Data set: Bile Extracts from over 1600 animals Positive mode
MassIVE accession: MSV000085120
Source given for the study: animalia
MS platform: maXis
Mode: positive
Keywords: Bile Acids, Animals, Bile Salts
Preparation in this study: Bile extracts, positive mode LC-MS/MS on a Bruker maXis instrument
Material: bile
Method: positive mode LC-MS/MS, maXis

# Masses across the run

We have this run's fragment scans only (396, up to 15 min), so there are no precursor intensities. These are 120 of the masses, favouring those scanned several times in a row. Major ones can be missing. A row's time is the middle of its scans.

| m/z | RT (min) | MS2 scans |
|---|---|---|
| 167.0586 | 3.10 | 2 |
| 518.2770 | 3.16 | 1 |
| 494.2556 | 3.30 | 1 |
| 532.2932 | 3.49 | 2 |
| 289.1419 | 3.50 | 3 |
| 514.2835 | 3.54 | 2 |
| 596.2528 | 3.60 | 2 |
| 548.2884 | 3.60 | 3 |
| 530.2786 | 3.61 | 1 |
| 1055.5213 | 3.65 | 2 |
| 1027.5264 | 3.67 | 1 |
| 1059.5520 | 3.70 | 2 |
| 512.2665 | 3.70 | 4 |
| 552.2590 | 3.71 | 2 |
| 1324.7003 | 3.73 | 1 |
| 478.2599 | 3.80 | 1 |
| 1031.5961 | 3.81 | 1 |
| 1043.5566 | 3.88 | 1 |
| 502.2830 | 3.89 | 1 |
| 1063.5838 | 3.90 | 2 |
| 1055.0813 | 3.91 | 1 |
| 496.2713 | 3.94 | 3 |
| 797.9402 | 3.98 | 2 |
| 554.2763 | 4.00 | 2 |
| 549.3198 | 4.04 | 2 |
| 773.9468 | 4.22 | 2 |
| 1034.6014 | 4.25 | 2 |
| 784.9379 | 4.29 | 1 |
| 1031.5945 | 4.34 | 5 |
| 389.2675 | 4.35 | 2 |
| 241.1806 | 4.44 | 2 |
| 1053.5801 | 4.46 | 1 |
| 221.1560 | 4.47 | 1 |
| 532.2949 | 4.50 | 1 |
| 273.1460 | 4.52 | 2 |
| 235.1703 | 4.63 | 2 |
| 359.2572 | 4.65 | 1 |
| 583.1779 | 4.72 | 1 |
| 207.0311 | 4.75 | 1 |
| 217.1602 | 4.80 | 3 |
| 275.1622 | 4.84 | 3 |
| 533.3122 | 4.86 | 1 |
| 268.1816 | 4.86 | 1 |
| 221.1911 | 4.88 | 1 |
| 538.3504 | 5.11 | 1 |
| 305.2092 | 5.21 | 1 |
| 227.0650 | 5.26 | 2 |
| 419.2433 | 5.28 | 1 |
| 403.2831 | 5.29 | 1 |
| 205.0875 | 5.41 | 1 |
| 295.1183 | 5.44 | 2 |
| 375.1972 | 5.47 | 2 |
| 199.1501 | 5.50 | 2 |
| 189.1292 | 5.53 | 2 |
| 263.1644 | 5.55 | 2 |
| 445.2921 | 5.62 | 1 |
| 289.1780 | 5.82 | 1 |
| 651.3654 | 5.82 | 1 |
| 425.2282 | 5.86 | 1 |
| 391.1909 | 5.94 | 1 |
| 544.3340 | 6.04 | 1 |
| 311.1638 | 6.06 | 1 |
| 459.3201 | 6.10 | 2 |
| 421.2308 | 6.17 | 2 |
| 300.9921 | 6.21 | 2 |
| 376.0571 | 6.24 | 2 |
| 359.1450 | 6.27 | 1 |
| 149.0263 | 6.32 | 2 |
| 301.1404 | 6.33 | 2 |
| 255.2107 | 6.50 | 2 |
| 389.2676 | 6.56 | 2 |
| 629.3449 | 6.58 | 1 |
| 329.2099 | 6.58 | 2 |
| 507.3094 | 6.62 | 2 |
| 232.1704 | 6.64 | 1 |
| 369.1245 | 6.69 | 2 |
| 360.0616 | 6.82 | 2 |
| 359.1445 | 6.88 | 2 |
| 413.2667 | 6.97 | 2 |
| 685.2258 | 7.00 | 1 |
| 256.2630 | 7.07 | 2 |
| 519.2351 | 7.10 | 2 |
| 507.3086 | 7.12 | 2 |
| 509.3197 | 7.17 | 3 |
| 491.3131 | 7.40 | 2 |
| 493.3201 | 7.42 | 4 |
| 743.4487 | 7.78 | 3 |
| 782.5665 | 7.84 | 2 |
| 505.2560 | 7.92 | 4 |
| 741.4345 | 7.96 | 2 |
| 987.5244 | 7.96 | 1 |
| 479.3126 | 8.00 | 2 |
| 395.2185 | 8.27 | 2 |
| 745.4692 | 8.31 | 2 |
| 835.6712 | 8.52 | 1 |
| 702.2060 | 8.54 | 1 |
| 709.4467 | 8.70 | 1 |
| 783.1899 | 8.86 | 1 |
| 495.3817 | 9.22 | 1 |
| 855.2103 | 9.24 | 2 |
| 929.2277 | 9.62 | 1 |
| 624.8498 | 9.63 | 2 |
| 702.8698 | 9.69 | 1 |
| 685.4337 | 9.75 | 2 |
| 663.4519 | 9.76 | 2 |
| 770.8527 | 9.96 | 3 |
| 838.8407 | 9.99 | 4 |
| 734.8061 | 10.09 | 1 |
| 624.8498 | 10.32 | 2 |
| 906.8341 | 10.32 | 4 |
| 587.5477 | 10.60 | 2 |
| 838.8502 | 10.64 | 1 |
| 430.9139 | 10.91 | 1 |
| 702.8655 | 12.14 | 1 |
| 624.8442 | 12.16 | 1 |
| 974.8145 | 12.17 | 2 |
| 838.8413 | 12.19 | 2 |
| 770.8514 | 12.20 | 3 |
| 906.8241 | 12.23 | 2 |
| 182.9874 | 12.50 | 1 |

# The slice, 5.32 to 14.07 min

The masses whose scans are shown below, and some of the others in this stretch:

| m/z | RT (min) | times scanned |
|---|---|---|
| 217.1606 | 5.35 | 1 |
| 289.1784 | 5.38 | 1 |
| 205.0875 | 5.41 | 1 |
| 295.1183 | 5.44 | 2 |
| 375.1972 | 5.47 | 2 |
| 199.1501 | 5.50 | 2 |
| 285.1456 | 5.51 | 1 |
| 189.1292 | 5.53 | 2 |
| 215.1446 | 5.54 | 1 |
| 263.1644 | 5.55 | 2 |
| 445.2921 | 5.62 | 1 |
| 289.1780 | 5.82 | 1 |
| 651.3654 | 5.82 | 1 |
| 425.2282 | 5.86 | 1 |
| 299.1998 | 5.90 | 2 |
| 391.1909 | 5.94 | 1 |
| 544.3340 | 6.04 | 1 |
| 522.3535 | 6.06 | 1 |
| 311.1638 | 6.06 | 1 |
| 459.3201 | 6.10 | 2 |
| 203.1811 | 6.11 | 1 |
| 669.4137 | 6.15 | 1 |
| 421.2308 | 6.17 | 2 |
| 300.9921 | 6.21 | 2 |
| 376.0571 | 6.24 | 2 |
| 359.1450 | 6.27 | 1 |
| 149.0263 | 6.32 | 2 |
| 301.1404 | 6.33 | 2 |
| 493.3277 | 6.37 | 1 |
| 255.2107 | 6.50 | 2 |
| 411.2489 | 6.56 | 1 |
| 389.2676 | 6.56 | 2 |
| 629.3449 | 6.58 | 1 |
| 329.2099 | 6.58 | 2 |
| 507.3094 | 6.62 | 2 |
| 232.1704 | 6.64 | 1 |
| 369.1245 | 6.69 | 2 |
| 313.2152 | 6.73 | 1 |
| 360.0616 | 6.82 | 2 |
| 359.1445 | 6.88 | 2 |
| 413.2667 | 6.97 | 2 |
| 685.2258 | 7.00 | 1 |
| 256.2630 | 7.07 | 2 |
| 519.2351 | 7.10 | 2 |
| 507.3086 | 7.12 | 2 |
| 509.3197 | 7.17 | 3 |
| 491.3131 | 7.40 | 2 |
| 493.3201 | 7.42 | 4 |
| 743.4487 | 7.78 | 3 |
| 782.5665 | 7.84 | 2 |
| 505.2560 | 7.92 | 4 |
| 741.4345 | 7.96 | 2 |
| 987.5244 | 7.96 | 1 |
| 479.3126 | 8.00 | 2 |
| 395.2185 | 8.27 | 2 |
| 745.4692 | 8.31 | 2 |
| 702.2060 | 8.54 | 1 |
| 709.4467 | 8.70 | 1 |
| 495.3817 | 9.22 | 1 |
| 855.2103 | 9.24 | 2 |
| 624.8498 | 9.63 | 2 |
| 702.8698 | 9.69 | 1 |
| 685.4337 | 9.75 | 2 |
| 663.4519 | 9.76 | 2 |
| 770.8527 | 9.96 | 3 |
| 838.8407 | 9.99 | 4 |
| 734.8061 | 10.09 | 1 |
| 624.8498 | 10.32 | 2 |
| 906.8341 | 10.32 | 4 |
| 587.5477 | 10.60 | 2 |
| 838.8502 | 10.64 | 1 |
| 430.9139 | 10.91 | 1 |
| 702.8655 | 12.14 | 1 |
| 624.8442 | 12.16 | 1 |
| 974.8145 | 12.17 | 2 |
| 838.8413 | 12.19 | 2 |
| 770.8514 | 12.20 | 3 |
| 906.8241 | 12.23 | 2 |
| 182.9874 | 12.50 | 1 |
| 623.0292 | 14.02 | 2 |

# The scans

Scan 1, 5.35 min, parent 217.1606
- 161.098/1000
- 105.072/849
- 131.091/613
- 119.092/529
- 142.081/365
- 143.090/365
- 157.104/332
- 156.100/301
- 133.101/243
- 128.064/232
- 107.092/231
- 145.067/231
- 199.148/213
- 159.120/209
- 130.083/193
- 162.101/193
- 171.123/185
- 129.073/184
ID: Tentative composition C15H21O+. Some main peaks are unassigned, so the spectrum may be mixed.

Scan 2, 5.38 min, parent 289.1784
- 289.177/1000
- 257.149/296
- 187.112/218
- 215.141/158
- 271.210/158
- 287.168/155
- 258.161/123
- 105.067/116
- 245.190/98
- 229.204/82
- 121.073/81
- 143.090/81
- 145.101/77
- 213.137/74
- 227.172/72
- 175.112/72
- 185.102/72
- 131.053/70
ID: Tentative composition C16H26NaO3+. This ion alone may not settle the call.

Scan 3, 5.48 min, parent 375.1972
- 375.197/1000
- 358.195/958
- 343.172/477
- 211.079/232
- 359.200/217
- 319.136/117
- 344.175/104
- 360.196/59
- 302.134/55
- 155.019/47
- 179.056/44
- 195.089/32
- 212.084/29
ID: Tentative composition C22H31O3S+.
Possible structures for C22H30O3S [M+H]+ (probability): 24% Cc1cc(S(=O)c2cc(C)c(O)c(C(C)(C)C)c2)cc(C(C)(C)C)c1O; 23% Cc1cc(O)c(C(C)(C)C)cc1S(=O)c1cc(C(C)(C)C)c(O)cc1C; 4% Cc1cc(O)cc(C(C)(C)C)c1S(=O)c1c(C)cc(O)cc1C(C)(C)C; 49% something else
Fragment ions: m/z 375.197 C22H31O3S+ (precursor); m/z 343.172 C21H27O2S+ loss of CH4O; m/z 319.136 C18H23O3S+ loss of C4H8; m/z 211.079 C11H15O2S+ loss of C11H16O; m/z 155.019 C7H7O2S+

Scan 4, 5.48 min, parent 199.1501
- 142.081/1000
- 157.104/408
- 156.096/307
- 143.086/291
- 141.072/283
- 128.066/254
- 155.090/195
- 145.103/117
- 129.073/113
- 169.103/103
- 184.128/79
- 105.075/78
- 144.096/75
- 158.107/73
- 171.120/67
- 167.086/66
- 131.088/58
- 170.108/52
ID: The ion is C15H19+. A better scan would help confirm this. Some main peaks are unassigned, so the spectrum may be mixed.

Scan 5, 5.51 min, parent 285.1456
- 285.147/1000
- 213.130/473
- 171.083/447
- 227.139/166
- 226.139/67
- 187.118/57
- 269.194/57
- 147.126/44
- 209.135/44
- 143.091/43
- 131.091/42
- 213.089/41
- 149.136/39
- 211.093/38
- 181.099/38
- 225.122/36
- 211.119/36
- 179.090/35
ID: Tentative composition C16H22NaO3+. This ion alone may not settle the call.
Fragment ions: m/z 285.147 C16H22NaO3+ (precursor); m/z 227.139 C14H20NaO+ loss of C2H2O2; m/z 213.130 C15H17O+; m/z 213.089 C12H14NaO2+ loss of C4H8O; m/z 209.135 C16H17+; m/z 171.083 C12H11O+

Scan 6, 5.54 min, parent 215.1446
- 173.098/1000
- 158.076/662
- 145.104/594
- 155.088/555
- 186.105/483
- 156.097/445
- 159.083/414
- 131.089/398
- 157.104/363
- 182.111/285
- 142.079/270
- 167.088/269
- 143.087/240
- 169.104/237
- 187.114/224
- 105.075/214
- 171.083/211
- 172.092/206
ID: The ion is C15H19O+.
Fragment ions: m/z 187.114 C13H15O+ loss of C2H4; m/z 173.098 C12H13O+ loss of C3H6; m/z 171.083 C12H11O+ loss of C3H8; m/z 167.088 C13H11+; m/z 157.104 C12H13+ loss of C3H6O; m/z 155.088 C12H11+ loss of C3H8O; m/z 145.104 C11H13+ loss of C4H6O; m/z 143.087 C11H11+ loss of C4H8O

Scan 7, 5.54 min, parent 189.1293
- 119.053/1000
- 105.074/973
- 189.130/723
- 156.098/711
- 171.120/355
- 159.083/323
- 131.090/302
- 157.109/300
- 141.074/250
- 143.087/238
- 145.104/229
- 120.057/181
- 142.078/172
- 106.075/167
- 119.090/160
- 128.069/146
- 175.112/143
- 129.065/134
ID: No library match. No formula scored well. Mass differences fit H2O to 171.120, C2H6O to 143.087.

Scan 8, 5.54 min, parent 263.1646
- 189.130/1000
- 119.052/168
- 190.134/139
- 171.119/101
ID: Tentative composition C16H23O3+.
Fragment ions: m/z 189.130 C13H17O+ loss of C3H6O2; m/z 171.119 C13H15+ loss of C3H8O3

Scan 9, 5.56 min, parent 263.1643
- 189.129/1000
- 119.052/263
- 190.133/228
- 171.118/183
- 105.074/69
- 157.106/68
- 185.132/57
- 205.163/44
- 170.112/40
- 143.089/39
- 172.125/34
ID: Tentative composition C16H23O3+.
Fragment ions: m/z 189.129 C13H17O+ loss of C3H6O2; m/z 185.132 C14H17+ loss of C2H6O3; m/z 171.118 C13H15+ loss of C3H8O3

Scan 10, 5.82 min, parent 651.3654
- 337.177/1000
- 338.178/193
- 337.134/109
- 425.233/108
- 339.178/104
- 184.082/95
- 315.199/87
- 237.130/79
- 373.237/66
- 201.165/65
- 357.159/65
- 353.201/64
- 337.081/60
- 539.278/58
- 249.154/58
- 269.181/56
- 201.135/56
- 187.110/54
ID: [2M+Na]+ of C20H26O3; best candidate, uncertain: CC(C)c1ccc2c(c1)C(=O)CC1C(C)(C(=O)O)CCCC21C. This ion alone may not settle the call.
Fragment ions: m/z 353.201 C19H29O6+; m/z 337.177 C20H26NaO3+; m/z 315.199 C20H27O3+; m/z 237.130 C17H17O+; m/z 187.110 C11H16NaO+

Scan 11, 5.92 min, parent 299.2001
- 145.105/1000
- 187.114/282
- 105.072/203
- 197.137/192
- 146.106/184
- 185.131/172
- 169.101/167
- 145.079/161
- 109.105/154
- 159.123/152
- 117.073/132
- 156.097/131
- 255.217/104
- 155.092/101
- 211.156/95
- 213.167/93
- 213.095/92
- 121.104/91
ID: Tentative composition C20H27O2+. Some main peaks are unassigned, so the spectrum may be mixed.

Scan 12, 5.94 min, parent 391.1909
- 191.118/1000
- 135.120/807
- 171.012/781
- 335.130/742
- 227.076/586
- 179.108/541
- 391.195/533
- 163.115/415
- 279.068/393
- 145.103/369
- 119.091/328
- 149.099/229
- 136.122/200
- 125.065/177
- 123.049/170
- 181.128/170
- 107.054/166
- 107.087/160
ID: Tentative composition C22H31O4S+.
Possible structures for C22H30O4S [M+H]+ (probability): 40% Cc1cc(O)c(C(C)(C)C)cc1S(=O)(=O)c1cc(C(C)(C)C)c(O)cc1C; 4% Cc1cc(S(=O)(=O)c2cc(C)c(O)c(C(C)(C)C)c2)cc(C(C)(C)C)c1O; 56% something else
Fragment ions: m/z 391.195 C22H31O4S+ (precursor); m/z 335.130 C18H23O4S+ loss of C4H8; m/z 279.068 C14H15O4S+ loss of C8H16; m/z 227.076 C11H15O3S+ loss of C11H16O; m/z 179.108 C11H15O2+; m/z 171.012 C7H7O3S+; m/z 163.115 C8H19OS+; m/z 149.099 C7H17OS+; m/z 145.103 C11H13+; m/z 123.049 C4H11O2S+; m/z 119.091 C6H15S+; m/z 107.087 C8H11+; m/z 107.054 C4H11OS+

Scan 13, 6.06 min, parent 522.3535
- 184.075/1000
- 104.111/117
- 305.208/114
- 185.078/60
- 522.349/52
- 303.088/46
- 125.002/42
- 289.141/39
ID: The ion is C26H53NO7P+.
Fragment ions: m/z 125.002 C2H6O4P+

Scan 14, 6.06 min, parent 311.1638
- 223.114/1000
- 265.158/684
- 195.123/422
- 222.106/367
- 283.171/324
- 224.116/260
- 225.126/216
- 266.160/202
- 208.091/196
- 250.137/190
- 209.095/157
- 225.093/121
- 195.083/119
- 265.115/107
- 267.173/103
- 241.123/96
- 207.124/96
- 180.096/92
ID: Likely formula C20H22O3 ([M+H]+, ion C20H23O3+).
Fragment ions: m/z 283.171 C19H23O2+ loss of CO; m/z 267.173 C19H23O+ loss of CO2; m/z 265.158 C19H21O+ loss of CH2O2; m/z 241.123 C16H17O2+ loss of C4H6O; m/z 225.126 C16H17O+ loss of C4H6O2; m/z 225.093 C15H13O2+ loss of C5H10O; m/z 223.114 C16H15O+ loss of C4H8O2; m/z 195.083 C14H11O+ loss of C6H12O2

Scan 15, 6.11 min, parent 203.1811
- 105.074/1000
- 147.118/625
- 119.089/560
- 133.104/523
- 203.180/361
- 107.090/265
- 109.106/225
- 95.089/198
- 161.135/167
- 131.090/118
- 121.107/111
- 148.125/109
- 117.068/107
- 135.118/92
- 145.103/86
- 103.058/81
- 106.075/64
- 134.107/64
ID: The ion is C15H23+. Some main peaks are unassigned, so the spectrum may be mixed.

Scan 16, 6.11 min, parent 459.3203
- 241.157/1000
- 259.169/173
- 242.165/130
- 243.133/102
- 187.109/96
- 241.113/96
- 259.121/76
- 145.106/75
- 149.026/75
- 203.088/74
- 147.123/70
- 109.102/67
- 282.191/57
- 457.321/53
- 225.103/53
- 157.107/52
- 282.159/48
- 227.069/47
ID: Tentative composition C27H43N2O4+.
Fragment ions: m/z 243.133 C11H19N2O4+; m/z 241.157 C12H21N2O3+; m/z 227.069 C14H11O3+; m/z 225.103 C14H13N2O+; m/z 203.088 C16H11+; m/z 187.109 C8H15N2O3+; m/z 149.026 C8H5O3+; m/z 109.102 C8H13+

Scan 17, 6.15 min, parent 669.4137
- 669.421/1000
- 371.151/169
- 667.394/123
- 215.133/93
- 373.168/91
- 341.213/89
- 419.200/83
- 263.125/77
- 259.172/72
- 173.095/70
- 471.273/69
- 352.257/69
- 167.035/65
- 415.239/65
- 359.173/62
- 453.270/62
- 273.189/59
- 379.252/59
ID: Tentative composition C34H62NaO11+. This ion alone may not settle the call.
Fragment ions: m/z 669.421 C34H62NaO11+ (precursor); m/z 453.270 C21H41O10+; m/z 415.239 C21H35O8+; m/z 273.189 C18H25O2+; m/z 263.125 C13H20NaO4+; m/z 259.172 C17H23O2+; m/z 167.035 C8H7O4+

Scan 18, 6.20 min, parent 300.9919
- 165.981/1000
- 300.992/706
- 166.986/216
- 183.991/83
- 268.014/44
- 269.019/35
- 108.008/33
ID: Likely formula C14H8N2S3 ([M+H]+, ion C14H9N2S3+).
Possible structures for C14H8N2S3 [M+H]+ (probability): 35% 2-(1,3-benzothiazol-2-ylsulfanyl)-1,3-benzothiazole, c1ccc2sc(Sc3nc4ccccc4s3)nc2c1; 6% 1-isothiocyanato-4-(4-isothiocyanatophenyl)sulfanylbenzene, S=C=Nc1ccc(Sc2ccc(N=C=S)cc2)cc1; 59% something else
Fragment ions: m/z 300.992 C14H9N2S3+ (precursor); m/z 165.981 C7H4NS2+ loss of C7H5NS

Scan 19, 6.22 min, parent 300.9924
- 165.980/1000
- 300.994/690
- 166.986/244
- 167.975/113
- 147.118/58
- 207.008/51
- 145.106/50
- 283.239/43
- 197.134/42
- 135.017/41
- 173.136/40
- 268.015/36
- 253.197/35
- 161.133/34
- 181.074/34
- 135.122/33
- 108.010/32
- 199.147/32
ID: Likely formula C14H8N2S3 ([M+H]+, ion C14H9N2S3+).
Fragment ions: m/z 300.994 C14H9N2S3+ (precursor); m/z 165.980 C7H4NS2+ loss of C7H5NS

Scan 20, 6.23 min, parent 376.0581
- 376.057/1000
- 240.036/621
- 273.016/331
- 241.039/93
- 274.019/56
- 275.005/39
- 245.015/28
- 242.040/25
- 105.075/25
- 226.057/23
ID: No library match. Tentative formulas, best first: C16H14N3O6S+, score 0.25.

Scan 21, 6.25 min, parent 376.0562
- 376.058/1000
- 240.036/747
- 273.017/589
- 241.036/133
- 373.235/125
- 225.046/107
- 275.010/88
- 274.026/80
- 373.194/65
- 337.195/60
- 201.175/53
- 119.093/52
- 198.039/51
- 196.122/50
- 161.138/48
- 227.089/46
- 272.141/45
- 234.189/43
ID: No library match. No formula scored well.

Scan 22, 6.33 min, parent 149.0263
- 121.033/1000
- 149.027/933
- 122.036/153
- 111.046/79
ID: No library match. Tentative formulas, best first: C5H9O3S+, score 0.51. Mass differences fit CO to 121.033.

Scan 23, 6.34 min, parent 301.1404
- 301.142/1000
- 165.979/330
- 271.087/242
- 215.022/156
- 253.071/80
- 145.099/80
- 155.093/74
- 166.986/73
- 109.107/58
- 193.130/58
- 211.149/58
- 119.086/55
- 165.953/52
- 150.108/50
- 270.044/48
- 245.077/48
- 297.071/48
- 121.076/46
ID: Tentative composition C16H22NaO4+. A better scan would help confirm this.

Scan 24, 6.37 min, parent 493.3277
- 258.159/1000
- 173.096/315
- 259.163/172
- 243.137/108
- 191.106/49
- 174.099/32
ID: Tentative composition C30H46NaO4+. This ion alone may not settle the call.

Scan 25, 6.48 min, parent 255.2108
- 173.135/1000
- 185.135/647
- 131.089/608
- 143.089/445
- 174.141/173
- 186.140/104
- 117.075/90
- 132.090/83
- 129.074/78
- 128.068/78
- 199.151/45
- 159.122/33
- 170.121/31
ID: Tentative composition C16H31S+. May be an in-source fragment.
Fragment ions: m/z 199.151 C12H23S+ loss of C4H8; m/z 185.135 C11H21S+ loss of C5H10; m/z 173.135 C10H21S+ loss of C6H10; m/z 143.089 C8H15S+ loss of C8H16; m/z 131.089 C7H15S+ loss of C9H16; m/z 129.074 C7H13S+ loss of C9H18; m/z 117.075 C6H13S+ loss of C10H18

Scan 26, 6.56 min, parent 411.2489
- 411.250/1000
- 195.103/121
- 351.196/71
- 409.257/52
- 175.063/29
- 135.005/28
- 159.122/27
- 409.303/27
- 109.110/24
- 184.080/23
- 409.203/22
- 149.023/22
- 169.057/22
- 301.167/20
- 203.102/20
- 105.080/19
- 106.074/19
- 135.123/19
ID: Tentative composition C24H36NaO4+. This ion alone may not settle the call.

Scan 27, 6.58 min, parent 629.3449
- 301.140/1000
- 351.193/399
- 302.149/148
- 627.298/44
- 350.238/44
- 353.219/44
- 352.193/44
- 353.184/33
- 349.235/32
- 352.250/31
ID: Tentative composition C30H55NaO10P+. This ion alone may not settle the call.

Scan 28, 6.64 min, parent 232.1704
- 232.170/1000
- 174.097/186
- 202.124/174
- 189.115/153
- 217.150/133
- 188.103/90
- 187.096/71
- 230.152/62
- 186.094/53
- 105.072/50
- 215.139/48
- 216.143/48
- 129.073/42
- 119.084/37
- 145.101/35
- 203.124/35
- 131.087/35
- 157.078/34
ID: Tentative composition C15H22NO+.

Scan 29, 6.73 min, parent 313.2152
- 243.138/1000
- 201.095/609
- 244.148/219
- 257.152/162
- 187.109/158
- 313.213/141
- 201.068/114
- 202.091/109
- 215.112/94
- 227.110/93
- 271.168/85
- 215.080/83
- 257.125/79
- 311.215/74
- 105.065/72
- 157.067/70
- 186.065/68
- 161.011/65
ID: Likely formula C21H28O2 ([M+H]+, ion C21H29O2+).
Fragment ions: m/z 271.168 C18H23O2+ loss of C3H6; m/z 257.152 C17H21O2+ loss of C4H8; m/z 243.138 C16H19O2+ loss of C5H10; m/z 227.110 C15H15O2+ loss of C6H14; m/z 157.067 C11H9O+ loss of C10H20O

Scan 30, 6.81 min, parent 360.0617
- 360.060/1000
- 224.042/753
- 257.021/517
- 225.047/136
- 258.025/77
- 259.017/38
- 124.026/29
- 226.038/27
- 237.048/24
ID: Tentative composition C20H14N3S2+.
Fragment ions: m/z 360.060 C20H14N3S2+ (precursor); m/z 257.021 C13H9N2S2+ loss of C7H5N

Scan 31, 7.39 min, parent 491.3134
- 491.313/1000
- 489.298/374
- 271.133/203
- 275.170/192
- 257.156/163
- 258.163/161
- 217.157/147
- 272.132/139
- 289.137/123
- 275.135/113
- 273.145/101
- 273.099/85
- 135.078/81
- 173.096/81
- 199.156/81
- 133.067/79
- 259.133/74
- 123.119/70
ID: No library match. No formula scored well. Small ions: 123.119 C9H15+.

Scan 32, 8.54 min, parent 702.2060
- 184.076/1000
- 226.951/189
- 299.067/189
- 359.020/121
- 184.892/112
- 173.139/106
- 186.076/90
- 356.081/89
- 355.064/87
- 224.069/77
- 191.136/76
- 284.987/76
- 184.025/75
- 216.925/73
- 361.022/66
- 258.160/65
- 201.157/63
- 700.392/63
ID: Likely siloxane background ion. A better scan would help confirm this.

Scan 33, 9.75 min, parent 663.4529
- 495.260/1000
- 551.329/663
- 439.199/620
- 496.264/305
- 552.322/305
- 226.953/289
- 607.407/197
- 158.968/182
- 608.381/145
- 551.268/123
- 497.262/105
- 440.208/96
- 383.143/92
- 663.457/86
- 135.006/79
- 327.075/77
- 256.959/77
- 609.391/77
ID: Likely formula C42H63O4P ([M+H]+, ion C42H64O4P+). Some main peaks are unassigned, so the spectrum may be mixed.

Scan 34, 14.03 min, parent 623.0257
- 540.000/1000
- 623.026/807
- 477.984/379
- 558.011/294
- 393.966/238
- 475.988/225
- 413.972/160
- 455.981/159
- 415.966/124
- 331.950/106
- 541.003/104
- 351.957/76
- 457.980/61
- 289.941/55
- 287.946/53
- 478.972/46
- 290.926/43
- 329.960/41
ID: Likely inorganic or metal-containing ion.

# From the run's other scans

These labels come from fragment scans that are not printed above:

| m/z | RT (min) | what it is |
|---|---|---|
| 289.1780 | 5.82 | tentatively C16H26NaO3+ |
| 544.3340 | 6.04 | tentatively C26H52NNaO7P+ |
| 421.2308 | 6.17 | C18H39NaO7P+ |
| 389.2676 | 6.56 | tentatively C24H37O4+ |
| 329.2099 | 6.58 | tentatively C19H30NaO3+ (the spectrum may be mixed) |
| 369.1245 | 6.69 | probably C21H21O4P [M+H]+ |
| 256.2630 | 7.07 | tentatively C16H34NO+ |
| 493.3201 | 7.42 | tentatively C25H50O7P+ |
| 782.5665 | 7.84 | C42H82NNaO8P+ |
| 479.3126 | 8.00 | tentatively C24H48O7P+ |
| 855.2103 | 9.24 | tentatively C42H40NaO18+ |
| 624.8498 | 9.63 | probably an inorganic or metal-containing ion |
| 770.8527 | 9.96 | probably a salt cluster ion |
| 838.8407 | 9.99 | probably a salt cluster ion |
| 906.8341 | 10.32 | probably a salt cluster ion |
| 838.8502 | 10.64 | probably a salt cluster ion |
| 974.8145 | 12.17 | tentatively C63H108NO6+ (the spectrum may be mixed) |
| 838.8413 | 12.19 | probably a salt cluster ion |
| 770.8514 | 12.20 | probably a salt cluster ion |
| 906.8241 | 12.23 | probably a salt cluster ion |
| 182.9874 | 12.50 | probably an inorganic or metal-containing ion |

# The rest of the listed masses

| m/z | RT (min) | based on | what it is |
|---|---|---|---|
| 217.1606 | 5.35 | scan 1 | tentatively C15H21O+ (the spectrum may be mixed) |
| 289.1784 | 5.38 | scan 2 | tentatively C16H26NaO3+ |
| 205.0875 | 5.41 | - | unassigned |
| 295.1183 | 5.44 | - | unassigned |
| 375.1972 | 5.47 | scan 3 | tentatively C22H31O3S+ |
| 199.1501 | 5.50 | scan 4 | probably C15H19+ (the spectrum may be mixed) |
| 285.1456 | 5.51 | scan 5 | tentatively C16H22NaO3+ |
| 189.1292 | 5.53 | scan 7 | unassigned |
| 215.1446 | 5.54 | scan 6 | C15H19O+ |
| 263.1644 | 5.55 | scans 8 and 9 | tentatively C16H23O3+ |
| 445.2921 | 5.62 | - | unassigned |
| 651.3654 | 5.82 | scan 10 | tentatively CC(C)c1ccc2c(c1)C(=O)CC1C(C)(C(=O)O)CCCC21C, C20H26O3 [2M+Na]+ |
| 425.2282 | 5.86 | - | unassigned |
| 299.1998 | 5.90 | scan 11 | tentatively C20H27O2+ (the spectrum may be mixed) |
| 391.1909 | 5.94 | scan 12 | tentatively C22H31O4S+ |
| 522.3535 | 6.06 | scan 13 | C26H53NO7P+ |
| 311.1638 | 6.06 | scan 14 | probably C20H22O3 [M+H]+ |
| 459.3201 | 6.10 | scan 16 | tentatively C27H43N2O4+ |
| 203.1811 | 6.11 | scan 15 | probably C15H23+ (the spectrum may be mixed) |
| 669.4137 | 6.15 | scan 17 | tentatively C34H62NaO11+ |
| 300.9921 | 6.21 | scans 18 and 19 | probably C14H8N2S3 [M+H]+ |
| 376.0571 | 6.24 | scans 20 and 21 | unassigned |
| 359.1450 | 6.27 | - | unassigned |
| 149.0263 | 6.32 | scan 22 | unassigned |
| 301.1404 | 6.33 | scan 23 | tentatively C16H22NaO4+ |
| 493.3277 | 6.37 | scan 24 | tentatively C30H46NaO4+ |
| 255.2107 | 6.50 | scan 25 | tentatively C16H31S+ |
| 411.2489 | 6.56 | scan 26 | tentatively C24H36NaO4+ |
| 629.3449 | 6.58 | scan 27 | tentatively C30H55NaO10P+ |
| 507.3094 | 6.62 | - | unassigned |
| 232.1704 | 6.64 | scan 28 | tentatively C15H22NO+ |
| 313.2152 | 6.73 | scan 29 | probably C21H28O2 [M+H]+ |
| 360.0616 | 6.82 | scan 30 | tentatively C20H14N3S2+ |
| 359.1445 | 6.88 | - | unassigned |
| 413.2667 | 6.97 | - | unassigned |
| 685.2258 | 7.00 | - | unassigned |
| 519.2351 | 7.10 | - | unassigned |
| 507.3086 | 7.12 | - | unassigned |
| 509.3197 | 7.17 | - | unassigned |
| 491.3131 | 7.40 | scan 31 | unassigned |
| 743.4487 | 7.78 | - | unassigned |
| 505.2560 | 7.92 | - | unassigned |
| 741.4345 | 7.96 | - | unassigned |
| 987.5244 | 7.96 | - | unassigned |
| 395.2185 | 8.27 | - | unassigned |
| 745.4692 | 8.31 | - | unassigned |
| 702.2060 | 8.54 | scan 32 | probably a siloxane background ion |
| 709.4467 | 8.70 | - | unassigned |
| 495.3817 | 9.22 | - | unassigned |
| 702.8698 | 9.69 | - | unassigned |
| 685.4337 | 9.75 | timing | probably [M+Na]+ of the molecule that gives 663.4519 (C42H63O4P) |
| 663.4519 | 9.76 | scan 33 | probably C42H63O4P [M+H]+ (the spectrum may be mixed) |
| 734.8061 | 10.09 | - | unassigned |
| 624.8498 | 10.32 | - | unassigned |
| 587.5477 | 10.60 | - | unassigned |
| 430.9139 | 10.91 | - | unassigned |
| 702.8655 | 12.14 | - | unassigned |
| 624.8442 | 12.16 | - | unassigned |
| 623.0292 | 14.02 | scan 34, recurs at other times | probably an inorganic or metal-containing ion (perhaps background, or a peak's tail) |

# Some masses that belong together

- At 9.76 min, 2 masses probably come from one molecule, C42H63O4P: 663.4519 [M+H]+ and 685.4337 [M+Na]+.